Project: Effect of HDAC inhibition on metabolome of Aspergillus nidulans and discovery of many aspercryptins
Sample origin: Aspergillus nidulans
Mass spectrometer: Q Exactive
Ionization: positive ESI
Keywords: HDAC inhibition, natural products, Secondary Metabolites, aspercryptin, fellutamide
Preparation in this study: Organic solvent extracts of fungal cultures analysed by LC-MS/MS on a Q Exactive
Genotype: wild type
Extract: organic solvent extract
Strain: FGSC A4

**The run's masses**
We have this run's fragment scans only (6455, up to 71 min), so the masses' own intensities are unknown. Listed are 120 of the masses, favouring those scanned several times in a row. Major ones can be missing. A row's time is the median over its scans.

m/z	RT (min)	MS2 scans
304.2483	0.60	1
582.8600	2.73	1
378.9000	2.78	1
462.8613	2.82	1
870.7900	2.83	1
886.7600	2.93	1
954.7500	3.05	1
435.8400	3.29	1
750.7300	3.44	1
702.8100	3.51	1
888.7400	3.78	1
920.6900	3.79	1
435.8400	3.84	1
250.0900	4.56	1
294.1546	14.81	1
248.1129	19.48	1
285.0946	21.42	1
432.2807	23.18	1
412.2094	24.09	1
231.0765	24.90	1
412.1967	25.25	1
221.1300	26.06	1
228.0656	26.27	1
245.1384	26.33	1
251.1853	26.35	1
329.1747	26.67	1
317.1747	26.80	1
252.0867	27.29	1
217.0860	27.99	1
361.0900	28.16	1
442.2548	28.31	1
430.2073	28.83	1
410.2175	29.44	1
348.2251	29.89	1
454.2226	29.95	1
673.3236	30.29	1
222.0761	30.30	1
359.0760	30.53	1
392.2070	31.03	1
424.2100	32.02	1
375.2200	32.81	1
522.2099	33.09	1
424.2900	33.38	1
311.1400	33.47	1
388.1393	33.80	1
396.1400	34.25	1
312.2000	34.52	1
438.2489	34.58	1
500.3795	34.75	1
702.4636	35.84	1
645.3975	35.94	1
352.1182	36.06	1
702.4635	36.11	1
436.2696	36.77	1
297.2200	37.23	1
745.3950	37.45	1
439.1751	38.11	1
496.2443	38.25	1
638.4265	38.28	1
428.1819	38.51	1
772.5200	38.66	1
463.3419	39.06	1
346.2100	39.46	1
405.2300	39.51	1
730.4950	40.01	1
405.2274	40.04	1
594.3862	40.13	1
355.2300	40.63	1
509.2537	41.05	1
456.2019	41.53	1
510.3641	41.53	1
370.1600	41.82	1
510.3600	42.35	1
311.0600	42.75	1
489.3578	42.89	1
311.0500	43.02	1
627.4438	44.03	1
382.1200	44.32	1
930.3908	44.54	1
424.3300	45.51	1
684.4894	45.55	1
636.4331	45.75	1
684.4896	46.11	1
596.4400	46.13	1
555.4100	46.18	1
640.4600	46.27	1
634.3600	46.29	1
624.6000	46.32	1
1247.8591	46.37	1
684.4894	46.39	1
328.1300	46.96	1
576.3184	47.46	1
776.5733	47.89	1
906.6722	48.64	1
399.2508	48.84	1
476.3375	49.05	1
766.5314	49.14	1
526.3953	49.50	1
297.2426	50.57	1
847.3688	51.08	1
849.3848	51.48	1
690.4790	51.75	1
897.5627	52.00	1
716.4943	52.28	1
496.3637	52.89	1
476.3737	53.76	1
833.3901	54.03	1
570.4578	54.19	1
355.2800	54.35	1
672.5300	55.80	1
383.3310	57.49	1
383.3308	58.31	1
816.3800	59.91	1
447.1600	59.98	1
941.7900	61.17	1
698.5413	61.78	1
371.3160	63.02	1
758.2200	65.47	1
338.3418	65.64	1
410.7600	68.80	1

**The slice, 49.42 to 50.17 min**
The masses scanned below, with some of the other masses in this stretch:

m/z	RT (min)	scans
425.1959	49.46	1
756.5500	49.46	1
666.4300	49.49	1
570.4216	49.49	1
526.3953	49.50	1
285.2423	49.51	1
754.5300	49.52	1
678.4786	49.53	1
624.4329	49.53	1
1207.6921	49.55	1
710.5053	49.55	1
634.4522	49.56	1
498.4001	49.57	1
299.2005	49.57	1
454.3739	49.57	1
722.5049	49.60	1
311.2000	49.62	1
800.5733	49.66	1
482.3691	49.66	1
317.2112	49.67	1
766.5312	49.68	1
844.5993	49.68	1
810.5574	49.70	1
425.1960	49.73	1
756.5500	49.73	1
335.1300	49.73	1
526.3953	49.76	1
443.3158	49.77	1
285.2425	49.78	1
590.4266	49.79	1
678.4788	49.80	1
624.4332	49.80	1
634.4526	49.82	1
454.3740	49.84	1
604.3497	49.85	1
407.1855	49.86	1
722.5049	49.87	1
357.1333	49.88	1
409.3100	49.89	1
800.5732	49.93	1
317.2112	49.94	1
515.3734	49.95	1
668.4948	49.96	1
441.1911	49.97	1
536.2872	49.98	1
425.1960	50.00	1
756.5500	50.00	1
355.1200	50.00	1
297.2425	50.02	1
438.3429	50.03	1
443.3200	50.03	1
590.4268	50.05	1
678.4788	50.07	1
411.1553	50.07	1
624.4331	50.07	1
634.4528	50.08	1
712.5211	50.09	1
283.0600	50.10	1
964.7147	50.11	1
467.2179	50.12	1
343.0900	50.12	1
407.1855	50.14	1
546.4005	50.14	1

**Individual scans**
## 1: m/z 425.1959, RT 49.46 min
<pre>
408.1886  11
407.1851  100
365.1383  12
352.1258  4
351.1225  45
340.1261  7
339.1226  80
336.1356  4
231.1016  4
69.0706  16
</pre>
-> Ion formula C25H29O6+; adduct and structure open. Estimated probability 1.00.
Peak assignments:
407.1851 = C25H27O5+ loss of H2O
365.1383 = C22H21O5+ loss of C3H8O
351.1225 = C21H19O5+ loss of C4H10O
339.1226 = C20H19O5+ loss of C5H10O
231.1016 = C14H15O3+
69.0706 = C5H9+

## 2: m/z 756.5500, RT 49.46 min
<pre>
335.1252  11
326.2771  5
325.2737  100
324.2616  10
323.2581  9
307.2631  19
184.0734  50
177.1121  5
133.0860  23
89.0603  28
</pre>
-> phosphatidylcholine; PC 34:3; C42H78NO8P; [M+H]+.
Peak assignments:
335.1252 = C14H24O7P+
325.2737 = C20H37O3+
323.2581 = C20H35O3+
307.2631 = C20H35O2+
184.0734 = C5H15NO4P+

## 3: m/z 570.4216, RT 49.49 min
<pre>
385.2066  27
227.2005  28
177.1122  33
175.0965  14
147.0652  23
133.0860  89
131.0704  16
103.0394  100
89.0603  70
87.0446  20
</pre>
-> C28H60NO10+; most likely C28H56O10 as [M+NH4]+. No structure assigned. Estimated probability 0.95.
Peak assignments:
385.2066 = C16H33O10+
227.2005 = C14H27O2+
177.1122 = C8H17O4+
175.0965 = C8H15O4+
147.0652 = C6H11O4+
133.0860 = C6H13O3+
131.0704 = C6H11O3+
103.0394 = C4H7O3+
89.0603 = C4H9O2+
87.0446 = C4H7O2+
Chance of each structure for C28H56O10 [M+NH4]+:
0.06 CCCCCCCCOCCOCCOCCOCCOCCOCCOCCOCC(=O)OC(C)(C)C
0.06 CCCCCCCCCCCCOCCOCCOCCOCCOCCOCCOCCOCC(=O)O
0.03 CCCCCCCCCCCCOC(=O)COCCOCCOCCOCCOCCOCCOCCO (in silico)
0.85 not listed

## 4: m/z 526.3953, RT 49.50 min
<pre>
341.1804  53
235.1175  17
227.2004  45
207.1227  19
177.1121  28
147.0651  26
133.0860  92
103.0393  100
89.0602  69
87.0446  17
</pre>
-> C26H56NO9+; most likely C26H52O9 as [M+NH4]+. No structure assigned. Estimated probability 0.96. Class: Carboxylic acids and derivatives.
Peak assignments:
341.1804 = C14H29O9+
235.1175 = C10H19O6+
227.2004 = C14H27O2+
207.1227 = C9H19O5+
177.1121 = C8H17O4+
147.0651 = C6H11O4+
133.0860 = C6H13O3+
103.0393 = C4H7O3+
89.0602 = C4H9O2+
87.0446 = C4H7O2+

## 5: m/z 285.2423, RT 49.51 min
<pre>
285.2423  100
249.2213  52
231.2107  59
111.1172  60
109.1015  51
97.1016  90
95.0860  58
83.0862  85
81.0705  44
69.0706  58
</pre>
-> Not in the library, but it fragments like 12-Hydroxy lauric acid (O=C(O)CCCCCCCCCCCO) offset by +68.0626 = +C5H8. So [M+H]+ of C17H32O3. Treat the relationship as a lead only.
Peak assignments:
285.2423 = C17H33O3+ (precursor)
249.2213 = C17H29O+ loss of 2 H2O
231.2107 = C17H27+ loss of 3 H2O
111.1172 = C8H15+
109.1015 = C8H13+
97.1016 = C7H13+
95.0860 = C7H11+
83.0862 = C6H11+
81.0705 = C6H9+
69.0706 = C5H9+

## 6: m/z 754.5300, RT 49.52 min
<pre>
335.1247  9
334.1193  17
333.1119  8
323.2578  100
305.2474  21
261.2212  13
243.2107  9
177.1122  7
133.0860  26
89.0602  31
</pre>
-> C38H76NO13+; most likely C38H72O13 as [M+NH4]+. No structure assigned. Estimated probability 0.79.
Peak assignments:
323.2578 = C20H35O3+
305.2474 = C20H33O2+
261.2212 = C18H29O+
243.2107 = C18H27+
177.1122 = C8H17O4+
133.0860 = C6H13O3+
89.0602 = C4H9O2+

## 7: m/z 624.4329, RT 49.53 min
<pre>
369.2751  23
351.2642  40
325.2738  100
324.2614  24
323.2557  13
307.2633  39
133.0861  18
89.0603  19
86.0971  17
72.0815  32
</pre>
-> C32H58N5O7+; most likely C32H57N5O7 as [M+H]+. No structure assigned. Estimated probability 0.96. Class: Peptidomimetics.
Peak assignments:
369.2751 = C20H37N2O4+
351.2642 = C20H35N2O3+
325.2738 = C20H37O3+
324.2614 = C13H34N5O4+
323.2557 = C15H35N2O5+
307.2633 = C20H35O2+
86.0971 = C5H12N+
72.0815 = C4H10N+
Chance of each structure for C32H57N5O7 [M+H]+:
0.24 emericellamide F, CCCCCCCCC(C)C1CC(=O)NCC(=O)NC(C(C)C)C(=O)NC(CC(C)C)C(=O)NC(C)C(=O)NC(C)C(=O)O1
0.11 emericellamide E, CCCCCCCCCC1OC(=O)C(C)NC(=O)C(C)NC(=O)C(CC(C)C)NC(=O)C(C(C)C)NC(=O)CNC(=O)C1C
0.65 not listed

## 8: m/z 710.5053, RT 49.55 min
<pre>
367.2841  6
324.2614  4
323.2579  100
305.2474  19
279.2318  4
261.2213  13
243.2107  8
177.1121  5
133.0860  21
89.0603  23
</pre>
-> C36H72NO12+; most likely C36H68O12 as [M+NH4]+. No structure assigned. Estimated probability 0.79.
Peak assignments:
367.2841 = C22H39O4+
323.2579 = C20H35O3+
305.2474 = C20H33O2+
279.2318 = C18H31O2+
261.2213 = C18H29O+
243.2107 = C18H27+
177.1121 = C8H17O4+
133.0860 = C6H13O3+
89.0603 = C4H9O2+

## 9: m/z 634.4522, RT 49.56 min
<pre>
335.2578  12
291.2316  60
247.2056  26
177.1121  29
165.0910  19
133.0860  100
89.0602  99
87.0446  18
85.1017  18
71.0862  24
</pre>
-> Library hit: Nonoxynol-9; C33H60O10; [M+NH4]+; C(COCCOCCOCCOCCOCCOCCOCCOCCO)Oc1ccc(CCCCCCCCC)cc1. (Benzenoids > Phenol ethers).
Peak assignments:
335.2578 = C21H35O3+
291.2316 = C19H31O2+
247.2056 = C17H27O+
177.1121 = C8H17O4+
165.0910 = C10H13O2+
133.0860 = C6H13O3+
89.0602 = C4H9O2+
87.0446 = C4H7O2+
85.1017 = C6H13+
71.0862 = C5H11+

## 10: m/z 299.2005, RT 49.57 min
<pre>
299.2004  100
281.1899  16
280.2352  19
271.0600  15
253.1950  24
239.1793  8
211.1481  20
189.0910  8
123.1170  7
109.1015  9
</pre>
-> Ion formula C20H27O2+; adduct and structure open. Estimated probability 1.00.
Peak assignments:
299.2004 = C20H27O2+ (precursor)
281.1899 = C20H25O+ loss of H2O
253.1950 = C19H25+ loss of CH2O2
239.1793 = C18H23+ loss of C2H4O2
211.1481 = C16H19+ loss of C4H8O2
189.0910 = C12H13O2+
123.1170 = C9H15+
109.1015 = C8H13+

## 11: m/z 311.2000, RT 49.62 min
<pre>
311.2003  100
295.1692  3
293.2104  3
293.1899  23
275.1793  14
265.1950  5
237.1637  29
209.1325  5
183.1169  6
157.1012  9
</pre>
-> Ion formula C21H27O2+; adduct and structure open. Estimated probability 1.00.
Peak assignments:
311.2003 = C21H27O2+ (precursor)
295.1692 = C20H23O2+ loss of CH4
293.1899 = C21H25O+ loss of H2O
275.1793 = C21H23+ loss of 2 H2O
265.1950 = C20H25+ loss of CH2O2
237.1637 = C18H21+ loss of C3H6O2
209.1325 = C16H17+
183.1169 = C14H15+
157.1012 = C12H13+

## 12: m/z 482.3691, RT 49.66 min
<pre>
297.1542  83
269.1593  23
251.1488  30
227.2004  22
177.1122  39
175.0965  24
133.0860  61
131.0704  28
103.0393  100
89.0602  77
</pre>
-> C24H52NO8+; most likely C24H48O8 as [M+NH4]+. No structure assigned. Estimated probability 0.96. Class: Carboxylic acids and derivatives.
Peak assignments:
297.1542 = C12H25O8+
269.1593 = C11H25O7+
251.1488 = C11H23O6+
227.2004 = C14H27O2+
177.1122 = C8H17O4+
175.0965 = C8H15O4+
133.0860 = C6H13O3+
131.0704 = C6H11O3+
103.0393 = C4H7O3+
89.0602 = C4H9O2+

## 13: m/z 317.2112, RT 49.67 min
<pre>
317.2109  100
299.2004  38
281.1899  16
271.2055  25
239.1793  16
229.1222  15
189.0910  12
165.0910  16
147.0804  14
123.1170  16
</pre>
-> Ion formula C20H29O3+; adduct and structure open. Estimated probability 1.00.
Peak assignments:
317.2109 = C20H29O3+ (precursor)
299.2004 = C20H27O2+ loss of H2O
281.1899 = C20H25O+ loss of 2 H2O
271.2055 = C19H27O+ loss of CH2O2
239.1793 = C18H23+ loss of C2H6O3
229.1222 = C15H17O2+ loss of C5H12O
189.0910 = C12H13O2+
165.0910 = C10H13O2+
147.0804 = C10H11O+
123.1170 = C9H15+

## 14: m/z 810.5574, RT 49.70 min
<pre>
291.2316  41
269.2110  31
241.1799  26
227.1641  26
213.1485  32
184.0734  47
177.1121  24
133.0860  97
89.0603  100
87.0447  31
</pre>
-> By mass alone: 89.0603 C4H9O2+, 87.0447 C4H7O2+. Often a marker: 89.0603 (polyethylene glycol unit); isomers are possible.

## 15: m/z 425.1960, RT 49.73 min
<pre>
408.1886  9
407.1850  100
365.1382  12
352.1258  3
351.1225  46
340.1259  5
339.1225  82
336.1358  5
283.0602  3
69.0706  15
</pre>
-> Ion formula C25H29O6+; adduct and structure open. Estimated probability 1.00.
Peak assignments:
407.1850 = C25H27O5+ loss of H2O
365.1382 = C22H21O5+ loss of C3H8O
351.1225 = C21H19O5+ loss of C4H10O
339.1225 = C20H19O5+ loss of C5H10O
69.0706 = C5H9+

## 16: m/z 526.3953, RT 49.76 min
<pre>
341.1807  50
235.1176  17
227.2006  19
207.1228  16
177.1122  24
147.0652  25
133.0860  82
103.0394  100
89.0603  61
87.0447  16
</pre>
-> C26H56NO9+; most likely C26H52O9 as [M+NH4]+. No structure assigned. Estimated probability 0.96. Class: Carboxylic acids and derivatives.
Peak assignments:
341.1807 = C14H29O9+
235.1176 = C10H19O6+
227.2006 = C14H27O2+
207.1228 = C9H19O5+
177.1122 = C8H17O4+
147.0652 = C6H11O4+
133.0860 = C6H13O3+
103.0394 = C4H7O3+
89.0603 = C4H9O2+
87.0447 = C4H7O2+

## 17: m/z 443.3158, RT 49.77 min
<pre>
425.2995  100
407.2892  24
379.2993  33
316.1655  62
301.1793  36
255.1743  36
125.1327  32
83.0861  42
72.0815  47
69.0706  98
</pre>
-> C28H43O4+; most likely C28H42O4 as [M+H]+. No structure assigned. Estimated probability 0.72.
Peak assignments:
379.2993 = C27H39O+ loss of CH2O2 + H2O
301.1793 = C19H25O3+
255.1743 = C18H23O+
125.1327 = C9H17+
83.0861 = C6H11+
69.0706 = C5H9+

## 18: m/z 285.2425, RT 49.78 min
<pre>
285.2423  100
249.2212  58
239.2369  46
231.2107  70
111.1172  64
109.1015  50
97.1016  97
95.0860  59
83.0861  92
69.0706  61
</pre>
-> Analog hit: 16-hydroxypalmitic acid | O=C(O)CCCCCCCCCCCCCCCO | [M+H]+ | delta +12.0000 | +C. So [M+H]+ of C17H32O3. Treat the relationship as a lead only.
Peak assignments:
285.2423 = C17H33O3+ (precursor)
249.2212 = C17H29O+ loss of 2 H2O
231.2107 = C17H27+ loss of 3 H2O
111.1172 = C8H15+
109.1015 = C8H13+
97.1016 = C7H13+
95.0860 = C7H11+
83.0861 = C6H11+
69.0706 = C5H9+

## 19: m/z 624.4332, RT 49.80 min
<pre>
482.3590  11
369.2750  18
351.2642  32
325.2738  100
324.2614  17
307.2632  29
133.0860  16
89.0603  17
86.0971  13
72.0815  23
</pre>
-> C32H58N5O7+; most likely C32H57N5O7 as [M+H]+. No structure assigned. Estimated probability 0.96. Class: Peptidomimetics.
Peak assignments:
482.3590 = C26H48N3O5+
369.2750 = C20H37N2O4+
351.2642 = C20H35N2O3+
325.2738 = C20H37O3+
324.2614 = C13H34N5O4+
307.2632 = C20H35O2+
86.0971 = C5H12N+
72.0815 = C4H10N+
Chance of each structure for C32H57N5O7 [M+H]+:
0.24 emericellamide F, CCCCCCCCC(C)C1CC(=O)NCC(=O)NC(C(C)C)C(=O)NC(CC(C)C)C(=O)NC(C)C(=O)NC(C)C(=O)O1
0.11 emericellamide E, CCCCCCCCCC1OC(=O)C(C)NC(=O)C(C)NC(=O)C(CC(C)C)NC(=O)C(C(C)C)NC(=O)CNC(=O)C1C
0.65 not listed

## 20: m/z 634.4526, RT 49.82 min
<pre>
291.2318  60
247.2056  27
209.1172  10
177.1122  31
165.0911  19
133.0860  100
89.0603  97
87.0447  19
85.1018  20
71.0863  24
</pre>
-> [M+NH4]+ of Nonoxynol-9 (C33H60O10); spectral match. CCCCCCCCCc1ccc(OCCOCCOCCOCCOCCOCCOCCOCCOCCO)cc1. Class: Benzenoids / Phenol ethers.
Peak assignments:
291.2318 = C19H31O2+
247.2056 = C17H27O+
209.1172 = C12H17O3+
177.1122 = C8H17O4+
165.0911 = C10H13O2+
133.0860 = C6H13O3+
89.0603 = C4H9O2+
87.0447 = C4H7O2+
85.1018 = C6H13+
71.0863 = C5H11+

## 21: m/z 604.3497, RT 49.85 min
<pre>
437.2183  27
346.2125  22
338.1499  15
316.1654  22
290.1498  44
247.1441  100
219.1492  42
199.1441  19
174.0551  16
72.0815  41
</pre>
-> Tentatively Nidulanin A, C=CC(C)(C)Nc1ccccc1C(=O)CC1NC(=O)C(C(C)C)NC(=O)C(C(C)C)NC(=O)C(Cc2ccccc2)NC1=O or a related isomer (C34H45N5O5, [M+H]+). Estimated probability 0.51. Class: Carboxylic acids and derivatives.
Peak assignments:
437.2183 = C24H29N4O4+
346.2125 = C19H28N3O3+
338.1499 = C19H20N3O3+
316.1654 = C17H22N3O3+
290.1498 = C15H20N3O3+
247.1441 = C14H19N2O2+
219.1492 = C13H19N2O+
199.1441 = C10H19N2O2+
174.0551 = C10H8NO2+
72.0815 = C4H10N+
Chance of each structure for C34H45N5O5 [M+H]+:
0.39 Nidulanin A, C=CC(C)(C)Nc1ccccc1C(=O)CC1NC(=O)C(C(C)C)NC(=O)C(C(C)C)NC(=O)C(Cc2ccccc2)NC1=O
0.16 C=CC(C)(C)Nc1ccccc1C(=O)CC1NC(=O)C(Cc2ccccc2)NC(=O)C(C(C)C)NC(=O)C(C(C)C)NC1=O
0.45 not listed

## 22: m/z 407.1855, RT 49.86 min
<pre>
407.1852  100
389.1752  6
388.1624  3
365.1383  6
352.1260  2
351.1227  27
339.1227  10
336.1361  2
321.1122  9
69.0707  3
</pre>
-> Ion formula C25H27O5+; adduct and structure open. Estimated probability 1.00.
Peak assignments:
407.1852 = C25H27O5+ (precursor)
389.1752 = C25H25O4+ loss of H2O
365.1383 = C22H21O5+ loss of C3H6
351.1227 = C21H19O5+ loss of C4H8
339.1227 = C20H19O5+ loss of C5H8
321.1122 = C20H17O4+ loss of C5H10O
69.0707 = C5H9+

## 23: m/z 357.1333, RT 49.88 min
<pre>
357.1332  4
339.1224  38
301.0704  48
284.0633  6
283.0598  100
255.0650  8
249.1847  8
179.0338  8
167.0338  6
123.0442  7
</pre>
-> C20H21O6+; most likely C20H20O6 as [M+H]+. No structure assigned. Estimated probability 0.84.
Peak assignments:
357.1332 = C20H21O6+ (precursor)
339.1224 = C20H19O5+ loss of H2O
301.0704 = C16H13O6+ loss of C4H8
283.0598 = C16H11O5+ loss of C4H10O
255.0650 = C15H11O4+
179.0338 = C9H7O4+
167.0338 = C8H7O4+
123.0442 = C7H7O2+

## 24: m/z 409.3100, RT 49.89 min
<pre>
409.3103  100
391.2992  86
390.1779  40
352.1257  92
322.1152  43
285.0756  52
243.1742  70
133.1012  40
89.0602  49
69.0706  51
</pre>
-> Ion formula probably C28H41O2+. Estimated probability 0.82.
Peak assignments:
409.3103 = C28H41O2+ (precursor)
391.2992 = C28H39O+ loss of H2O
243.1742 = C17H23O+
133.1012 = C10H13+
69.0706 = C5H9+

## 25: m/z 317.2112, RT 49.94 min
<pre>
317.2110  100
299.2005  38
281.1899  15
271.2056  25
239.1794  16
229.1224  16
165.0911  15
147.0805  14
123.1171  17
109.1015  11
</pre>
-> Ion formula C20H29O3+; adduct and structure open. Estimated probability 1.00.
Peak assignments:
317.2110 = C20H29O3+ (precursor)
299.2005 = C20H27O2+ loss of H2O
281.1899 = C20H25O+ loss of 2 H2O
271.2056 = C19H27O+ loss of CH2O2
239.1794 = C18H23+ loss of C2H6O3
229.1224 = C15H17O2+ loss of C5H12O
165.0911 = C10H13O2+
147.0805 = C10H11O+
123.1171 = C9H15+
109.1015 = C8H13+

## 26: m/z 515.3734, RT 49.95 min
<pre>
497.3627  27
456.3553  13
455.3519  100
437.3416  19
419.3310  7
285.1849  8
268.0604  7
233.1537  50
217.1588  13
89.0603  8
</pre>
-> Ion formula C32H51O5+; adduct and structure open. Estimated probability 0.98.
Peak assignments:
497.3627 = C32H49O4+ loss of H2O
455.3519 = C30H47O3+ loss of C2H4O2
437.3416 = C30H45O2+ loss of C2H6O3
419.3310 = C30H43O+
285.1849 = C19H25O2+
233.1537 = C15H21O2+
217.1588 = C15H21O+

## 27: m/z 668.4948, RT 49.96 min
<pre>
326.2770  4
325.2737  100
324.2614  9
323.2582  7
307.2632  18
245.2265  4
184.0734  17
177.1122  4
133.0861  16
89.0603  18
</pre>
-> C34H70NO11+; most likely C34H66O11 as [M+NH4]+. No structure assigned. Estimated probability 0.90.
Peak assignments:
325.2737 = C20H37O3+
323.2582 = C20H35O3+
307.2632 = C20H35O2+
177.1122 = C8H17O4+
133.0861 = C6H13O3+
89.0603 = C4H9O2+

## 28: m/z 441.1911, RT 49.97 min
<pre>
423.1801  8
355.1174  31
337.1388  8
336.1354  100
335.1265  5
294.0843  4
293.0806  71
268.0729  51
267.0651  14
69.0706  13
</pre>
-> C25H29O7+; most likely C25H28O7 as [M+H]+. No structure assigned. Estimated probability 0.95. Class: Benzopyrans.
Peak assignments:
423.1801 = C25H27O6+ loss of H2O
355.1174 = C20H19O6+ loss of C5H10O
336.1354 = C21H20O4+•
293.0806 = C18H13O4+
268.0729 = C16H12O4+•
267.0651 = C16H11O4+
69.0706 = C5H9+

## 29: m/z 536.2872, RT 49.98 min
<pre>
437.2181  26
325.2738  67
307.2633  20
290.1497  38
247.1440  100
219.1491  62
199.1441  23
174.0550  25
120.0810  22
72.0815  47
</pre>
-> C29H38N5O5+; most likely C29H37N5O5 as [M+H]+. No structure assigned. Estimated probability 0.79.
Peak assignments:
437.2181 = C24H29N4O4+ loss of C5H9NO
290.1497 = C15H20N3O3+
247.1440 = C14H19N2O2+
219.1491 = C13H19N2O+
199.1441 = C10H19N2O2+
174.0550 = C10H8NO2+
120.0810 = C8H10N+
72.0815 = C4H10N+

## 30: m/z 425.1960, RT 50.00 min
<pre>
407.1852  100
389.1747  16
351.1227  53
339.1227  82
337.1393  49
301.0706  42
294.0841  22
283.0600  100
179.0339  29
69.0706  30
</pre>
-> Ion formula C25H29O6+; adduct and structure open. Estimated probability 1.00.
Peak assignments:
407.1852 = C25H27O5+ loss of H2O
389.1747 = C25H25O4+ loss of 2 H2O
351.1227 = C21H19O5+ loss of C4H10O
339.1227 = C20H19O5+ loss of C5H10O
301.0706 = C16H13O6+
283.0600 = C16H11O5+
179.0339 = C9H7O4+
69.0706 = C5H9+

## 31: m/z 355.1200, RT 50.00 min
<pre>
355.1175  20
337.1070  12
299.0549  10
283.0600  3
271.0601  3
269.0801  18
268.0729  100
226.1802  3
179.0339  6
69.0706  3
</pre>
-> Likely metal adduct ion. Estimated probability 0.54.

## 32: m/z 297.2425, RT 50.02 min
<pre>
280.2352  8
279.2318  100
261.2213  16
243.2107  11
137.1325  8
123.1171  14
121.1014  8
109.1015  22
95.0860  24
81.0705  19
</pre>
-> Ion formula C18H33O3+; adduct and structure open. Estimated probability 1.00.
Peak assignments:
279.2318 = C18H31O2+ loss of H2O
261.2213 = C18H29O+ loss of 2 H2O
243.2107 = C18H27+ loss of 3 H2O
137.1325 = C10H17+
123.1171 = C9H15+
121.1014 = C9H13+
109.1015 = C8H13+
95.0860 = C7H11+
81.0705 = C6H9+

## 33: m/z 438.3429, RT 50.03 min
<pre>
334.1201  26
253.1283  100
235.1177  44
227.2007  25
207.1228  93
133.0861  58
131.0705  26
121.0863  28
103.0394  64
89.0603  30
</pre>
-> C22H48NO7+; most likely C22H44O7 as [M+NH4]+. No structure assigned. Estimated probability 0.95.
Peak assignments:
253.1283 = C10H21O7+
235.1177 = C10H19O6+
227.2007 = C14H27O2+
207.1228 = C9H19O5+
133.0861 = C6H13O3+
131.0705 = C6H11O3+
121.0863 = C5H13O3+
103.0394 = C4H7O3+
89.0603 = C4H9O2+

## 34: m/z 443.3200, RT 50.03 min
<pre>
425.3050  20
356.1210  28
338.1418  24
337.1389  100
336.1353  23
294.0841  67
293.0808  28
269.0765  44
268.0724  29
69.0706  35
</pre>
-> By mass alone: 69.0706 C5H9+.

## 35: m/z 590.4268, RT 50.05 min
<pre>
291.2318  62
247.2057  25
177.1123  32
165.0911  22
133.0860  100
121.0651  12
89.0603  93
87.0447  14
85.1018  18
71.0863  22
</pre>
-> Tentatively CCCCCCCCCc1ccc(OCCOCCOCCOCCOCCOCCOCCOCCO)cc1 or a related isomer (C31H56O9, [M+NH4]+). Estimated probability 0.52. Class: Phenol ethers.
Peak assignments:
291.2318 = C19H31O2+
247.2057 = C17H27O+
165.0911 = C10H13O2+
121.0651 = C8H9O+
87.0447 = C4H7O2+
85.1018 = C6H13+
71.0863 = C5H11+
Chance of each structure for C31H56O9 [M+NH4]+:
0.30 CCCCCCCCCc1ccc(OCCOCCOCCOCCOCCOCCOCCOCCO)cc1
0.20 CCCCCCC(C)(C)c1ccc(OCCOCCOCCOCCOCCOCCOCCOCCO)cc1
0.50 not listed

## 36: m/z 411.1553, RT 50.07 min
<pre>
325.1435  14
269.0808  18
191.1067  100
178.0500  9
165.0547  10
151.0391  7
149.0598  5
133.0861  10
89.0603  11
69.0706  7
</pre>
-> Ranked ion formulas (unconfirmed): C22H23N2O6+ 0.72. The first would be C22H22N2O6 as [M+H]+. Under C22H23N2O6+: assigned ions: 325.1435 C20H21O4+, 269.0808 C16H13O4+, 191.1067 C12H15O2+, 178.0500 C9H8NO3+, 165.0547 C9H9O3+, 151.0391 C8H7O3+, 149.0598 C9H9O2+, 69.0706 C5H9+.

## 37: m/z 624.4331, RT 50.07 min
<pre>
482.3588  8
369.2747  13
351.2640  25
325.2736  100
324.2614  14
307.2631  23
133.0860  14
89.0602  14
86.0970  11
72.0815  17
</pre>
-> C32H58N5O7+; most likely C32H57N5O7 as [M+H]+. No structure assigned. Estimated probability 0.95.
Peak assignments:
482.3588 = C26H48N3O5+
369.2747 = C20H37N2O4+
325.2736 = C20H37O3+
324.2614 = C13H34N5O4+
307.2631 = C20H35O2+
86.0970 = C5H12N+
72.0815 = C4H10N+
Chance of each structure for C32H57N5O7 [M+H]+:
0.24 emericellamide F, CCCCCCCCC(C)C1CC(=O)NCC(=O)NC(C(C)C)C(=O)NC(CC(C)C)C(=O)NC(C)C(=O)NC(C)C(=O)O1
0.11 emericellamide E, CCCCCCCCCC1OC(=O)C(C)NC(=O)C(C)NC(=O)C(CC(C)C)NC(=O)C(C(C)C)NC(=O)CNC(=O)C1C
0.65 not listed

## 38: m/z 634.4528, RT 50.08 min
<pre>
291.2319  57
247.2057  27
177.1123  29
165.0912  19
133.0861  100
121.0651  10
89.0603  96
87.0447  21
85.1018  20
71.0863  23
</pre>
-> [M+NH4]+, C33H60O10, CCCCCCCCCc1ccc(OCCOCCOCCOCCOCCOCCOCCOCCOCCO)cc1, Nonoxynol-9 [level 2]. Belongs to Phenol ethers.
Peak assignments:
291.2319 = C19H31O2+
247.2057 = C17H27O+
177.1123 = C8H17O4+
165.0912 = C10H13O2+
133.0861 = C6H13O3+
121.0651 = C8H9O+
89.0603 = C4H9O2+
87.0447 = C4H7O2+
85.1018 = C6H13+
71.0863 = C5H11+

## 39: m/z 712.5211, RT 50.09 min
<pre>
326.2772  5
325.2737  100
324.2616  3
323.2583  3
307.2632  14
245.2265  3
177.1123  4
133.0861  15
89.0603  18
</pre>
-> C36H74NO12+; most likely C36H70O12 as [M+NH4]+. No structure assigned. Estimated probability 0.73.
Peak assignments:
325.2737 = C20H37O3+
307.2632 = C20H35O2+
133.0861 = C6H13O3+
89.0603 = C4H9O2+

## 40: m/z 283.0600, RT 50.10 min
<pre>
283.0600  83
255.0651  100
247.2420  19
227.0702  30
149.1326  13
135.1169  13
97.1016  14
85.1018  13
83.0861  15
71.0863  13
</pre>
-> Ion formula C16H11O5+; adduct and structure open.

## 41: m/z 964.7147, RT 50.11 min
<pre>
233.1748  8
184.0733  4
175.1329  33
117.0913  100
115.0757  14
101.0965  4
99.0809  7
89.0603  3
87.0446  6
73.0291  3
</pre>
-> [M+NH4]+ of C48H98O17, probably CC(O)COC(C)COC(C)COC(C)COC(C)COC(C)COC(C)COC(C)COC(C)COC(C)COC(C)COC(C)COC(C)COC(C)COC(C)COC(C)CO. Estimated probability 0.75. Class: Organooxygen compounds.
Peak assignments:
233.1748 = C12H25O4+
175.1329 = C9H19O3+
117.0913 = C6H13O2+
115.0757 = C6H11O2+
101.0965 = C6H13O+
99.0809 = C6H11O+
87.0446 = C4H7O2+
Chance of each structure for C48H98O17 [M+NH4]+:
0.75 CC(O)COC(C)COC(C)COC(C)COC(C)COC(C)COC(C)COC(C)COC(C)COC(C)COC(C)COC(C)COC(C)COC(C)COC(C)COC(C)CO
0.25 not listed

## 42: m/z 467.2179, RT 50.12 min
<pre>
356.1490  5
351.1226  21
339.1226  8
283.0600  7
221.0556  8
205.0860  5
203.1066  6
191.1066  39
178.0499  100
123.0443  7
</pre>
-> C26H31N2O6+; most likely C26H30N2O6 as [M+H]+. No structure assigned. Estimated probability 0.75.
Peak assignments:
356.1490 = C20H22NO5+
351.1226 = C21H19O5+
339.1226 = C20H19O5+
283.0600 = C16H11O5+
221.0556 = C10H9N2O4+
205.0860 = C12H13O3+
203.1066 = C13H15O2+
191.1066 = C12H15O2+
178.0499 = C9H8NO3+
123.0443 = C7H7O2+

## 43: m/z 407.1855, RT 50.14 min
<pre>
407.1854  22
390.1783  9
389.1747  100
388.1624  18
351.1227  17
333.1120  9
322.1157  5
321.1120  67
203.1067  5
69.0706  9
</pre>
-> Ion formula C25H27O5+; adduct and structure open. Estimated probability 1.00.
Peak assignments:
407.1854 = C25H27O5+ (precursor)
389.1747 = C25H25O4+ loss of H2O
351.1227 = C21H19O5+ loss of C4H8
333.1120 = C21H17O4+ loss of C4H10O
321.1120 = C20H17O4+ loss of C5H10O
203.1067 = C13H15O2+
69.0706 = C5H9+

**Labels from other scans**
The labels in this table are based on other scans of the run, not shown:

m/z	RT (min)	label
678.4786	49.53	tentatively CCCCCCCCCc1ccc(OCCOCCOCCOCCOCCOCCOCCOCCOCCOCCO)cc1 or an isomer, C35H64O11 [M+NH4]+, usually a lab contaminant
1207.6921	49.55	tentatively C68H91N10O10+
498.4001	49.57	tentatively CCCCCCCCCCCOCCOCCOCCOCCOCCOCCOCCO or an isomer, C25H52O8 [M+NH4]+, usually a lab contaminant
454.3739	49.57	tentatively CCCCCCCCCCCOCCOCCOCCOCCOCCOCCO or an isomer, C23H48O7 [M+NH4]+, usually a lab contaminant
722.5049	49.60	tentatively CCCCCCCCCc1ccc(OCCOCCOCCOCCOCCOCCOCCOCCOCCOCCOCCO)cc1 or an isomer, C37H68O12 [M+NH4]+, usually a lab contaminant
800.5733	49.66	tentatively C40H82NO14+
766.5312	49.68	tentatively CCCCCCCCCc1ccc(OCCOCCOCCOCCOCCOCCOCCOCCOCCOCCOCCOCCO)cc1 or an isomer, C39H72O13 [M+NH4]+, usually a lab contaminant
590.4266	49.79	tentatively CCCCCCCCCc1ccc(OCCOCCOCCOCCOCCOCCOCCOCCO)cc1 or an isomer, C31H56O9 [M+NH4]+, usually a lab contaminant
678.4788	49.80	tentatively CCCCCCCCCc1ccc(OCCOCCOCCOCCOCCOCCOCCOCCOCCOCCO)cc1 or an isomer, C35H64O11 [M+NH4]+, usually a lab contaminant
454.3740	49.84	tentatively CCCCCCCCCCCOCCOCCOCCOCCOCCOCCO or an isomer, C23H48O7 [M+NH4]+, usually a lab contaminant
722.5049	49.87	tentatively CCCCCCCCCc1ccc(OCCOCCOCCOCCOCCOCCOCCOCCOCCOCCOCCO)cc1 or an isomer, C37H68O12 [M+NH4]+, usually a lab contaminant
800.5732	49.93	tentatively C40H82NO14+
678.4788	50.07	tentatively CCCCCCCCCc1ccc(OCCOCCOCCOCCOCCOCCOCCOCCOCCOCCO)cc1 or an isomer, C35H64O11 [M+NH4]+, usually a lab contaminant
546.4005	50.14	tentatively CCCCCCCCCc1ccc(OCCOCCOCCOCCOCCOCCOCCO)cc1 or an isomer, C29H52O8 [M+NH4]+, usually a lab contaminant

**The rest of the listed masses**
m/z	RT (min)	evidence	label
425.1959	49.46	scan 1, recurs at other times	C25H29O6+ (perhaps background, or a peak's tail)
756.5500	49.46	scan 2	PC 34:3, C42H78NO8P [M+H]+
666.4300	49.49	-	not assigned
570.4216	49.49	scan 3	probably C28H56O10 [M+NH4]+
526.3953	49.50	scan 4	probably C26H52O9 [M+NH4]+
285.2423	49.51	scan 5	probably C17H32O3 [M+H]+
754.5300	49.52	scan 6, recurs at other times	probably C38H72O13 [M+NH4]+ (perhaps background, or a peak's tail)
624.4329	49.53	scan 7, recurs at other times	probably C32H57N5O7 [M+H]+ (perhaps background, or a peak's tail)
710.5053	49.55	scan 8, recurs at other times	probably C36H68O12 [M+NH4]+ (perhaps background, or a peak's tail)
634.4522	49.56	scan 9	putatively Nonoxynol-9, C33H60O10 [M+NH4]+, usually a lab contaminant
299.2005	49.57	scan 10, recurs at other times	C20H27O2+ (perhaps background, or a peak's tail)
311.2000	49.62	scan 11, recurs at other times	C21H27O2+ (perhaps background, or a peak's tail)
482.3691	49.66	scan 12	probably C24H48O8 [M+NH4]+
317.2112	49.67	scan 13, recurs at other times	C20H29O3+ (perhaps background, or a peak's tail)
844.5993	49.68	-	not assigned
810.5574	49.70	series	likely a PEG-type polymer or detergent, one of a series with steps of C2H4O
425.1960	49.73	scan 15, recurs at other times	C25H29O6+ (perhaps background, or a peak's tail)
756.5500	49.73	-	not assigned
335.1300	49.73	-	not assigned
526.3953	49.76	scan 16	probably C26H52O9 [M+NH4]+
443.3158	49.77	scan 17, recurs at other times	probably C28H42O4 [M+H]+ (perhaps background, or a peak's tail)
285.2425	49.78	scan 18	probably C17H32O3 [M+H]+
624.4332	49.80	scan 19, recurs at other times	probably C32H57N5O7 [M+H]+ (perhaps background, or a peak's tail)
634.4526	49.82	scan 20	putatively Nonoxynol-9, C33H60O10 [M+NH4]+, usually a lab contaminant
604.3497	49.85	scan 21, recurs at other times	tentatively Nidulanin A or an isomer, C34H45N5O5 [M+H]+ (perhaps background, or a peak's tail)
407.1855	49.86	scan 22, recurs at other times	C25H27O5+ (perhaps background, or a peak's tail)
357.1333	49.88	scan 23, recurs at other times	probably C20H20O6 [M+H]+ (perhaps background, or a peak's tail)
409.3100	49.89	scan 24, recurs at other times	tentatively C28H41O2+ (perhaps background, or a peak's tail)
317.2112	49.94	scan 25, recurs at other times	C20H29O3+ (perhaps background, or a peak's tail)
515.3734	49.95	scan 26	C32H51O5+
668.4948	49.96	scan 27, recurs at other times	probably C34H66O11 [M+NH4]+ (perhaps background, or a peak's tail)
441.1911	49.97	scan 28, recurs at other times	probably C25H28O7 [M+H]+ (perhaps background, or a peak's tail)
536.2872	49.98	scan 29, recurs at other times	probably C29H37N5O5 [M+H]+ (perhaps background, or a peak's tail)
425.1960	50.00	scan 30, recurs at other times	C25H29O6+ (perhaps background, or a peak's tail)
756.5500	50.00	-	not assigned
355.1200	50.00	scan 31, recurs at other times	probably a metal adduct ion (perhaps background, or a peak's tail)
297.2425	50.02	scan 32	C18H33O3+
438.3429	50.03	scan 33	probably C22H44O7 [M+NH4]+
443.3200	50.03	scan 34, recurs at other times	not assigned (perhaps background, or a peak's tail)
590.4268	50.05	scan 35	tentatively CCCCCCCCCc1ccc(OCCOCCOCCOCCOCCOCCOCCOCCO)cc1 or an isomer, C31H56O9 [M+NH4]+, usually a lab contaminant
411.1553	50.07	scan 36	not assigned
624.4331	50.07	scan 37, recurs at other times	probably C32H57N5O7 [M+H]+ (perhaps background, or a peak's tail)
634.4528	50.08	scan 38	putatively Nonoxynol-9, C33H60O10 [M+NH4]+, usually a lab contaminant
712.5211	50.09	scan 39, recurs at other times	probably C36H70O12 [M+NH4]+ (perhaps background, or a peak's tail)
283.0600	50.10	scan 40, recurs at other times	probably C16H11O5+ (perhaps background, or a peak's tail)
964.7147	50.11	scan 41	likely CC(O)COC(C)COC(C)COC(C)COC(C)COC(C)COC(C)COC(C)COC(C)COC(C)COC(C)COC(C)COC(C)COC(C)COC(C)COC(C)CO, C48H98O17 [M+NH4]+, usually a lab contaminant
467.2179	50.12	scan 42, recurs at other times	probably C26H30N2O6 [M+H]+ (perhaps background, or a peak's tail)
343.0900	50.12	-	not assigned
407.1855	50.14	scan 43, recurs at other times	C25H27O5+ (perhaps background, or a peak's tail)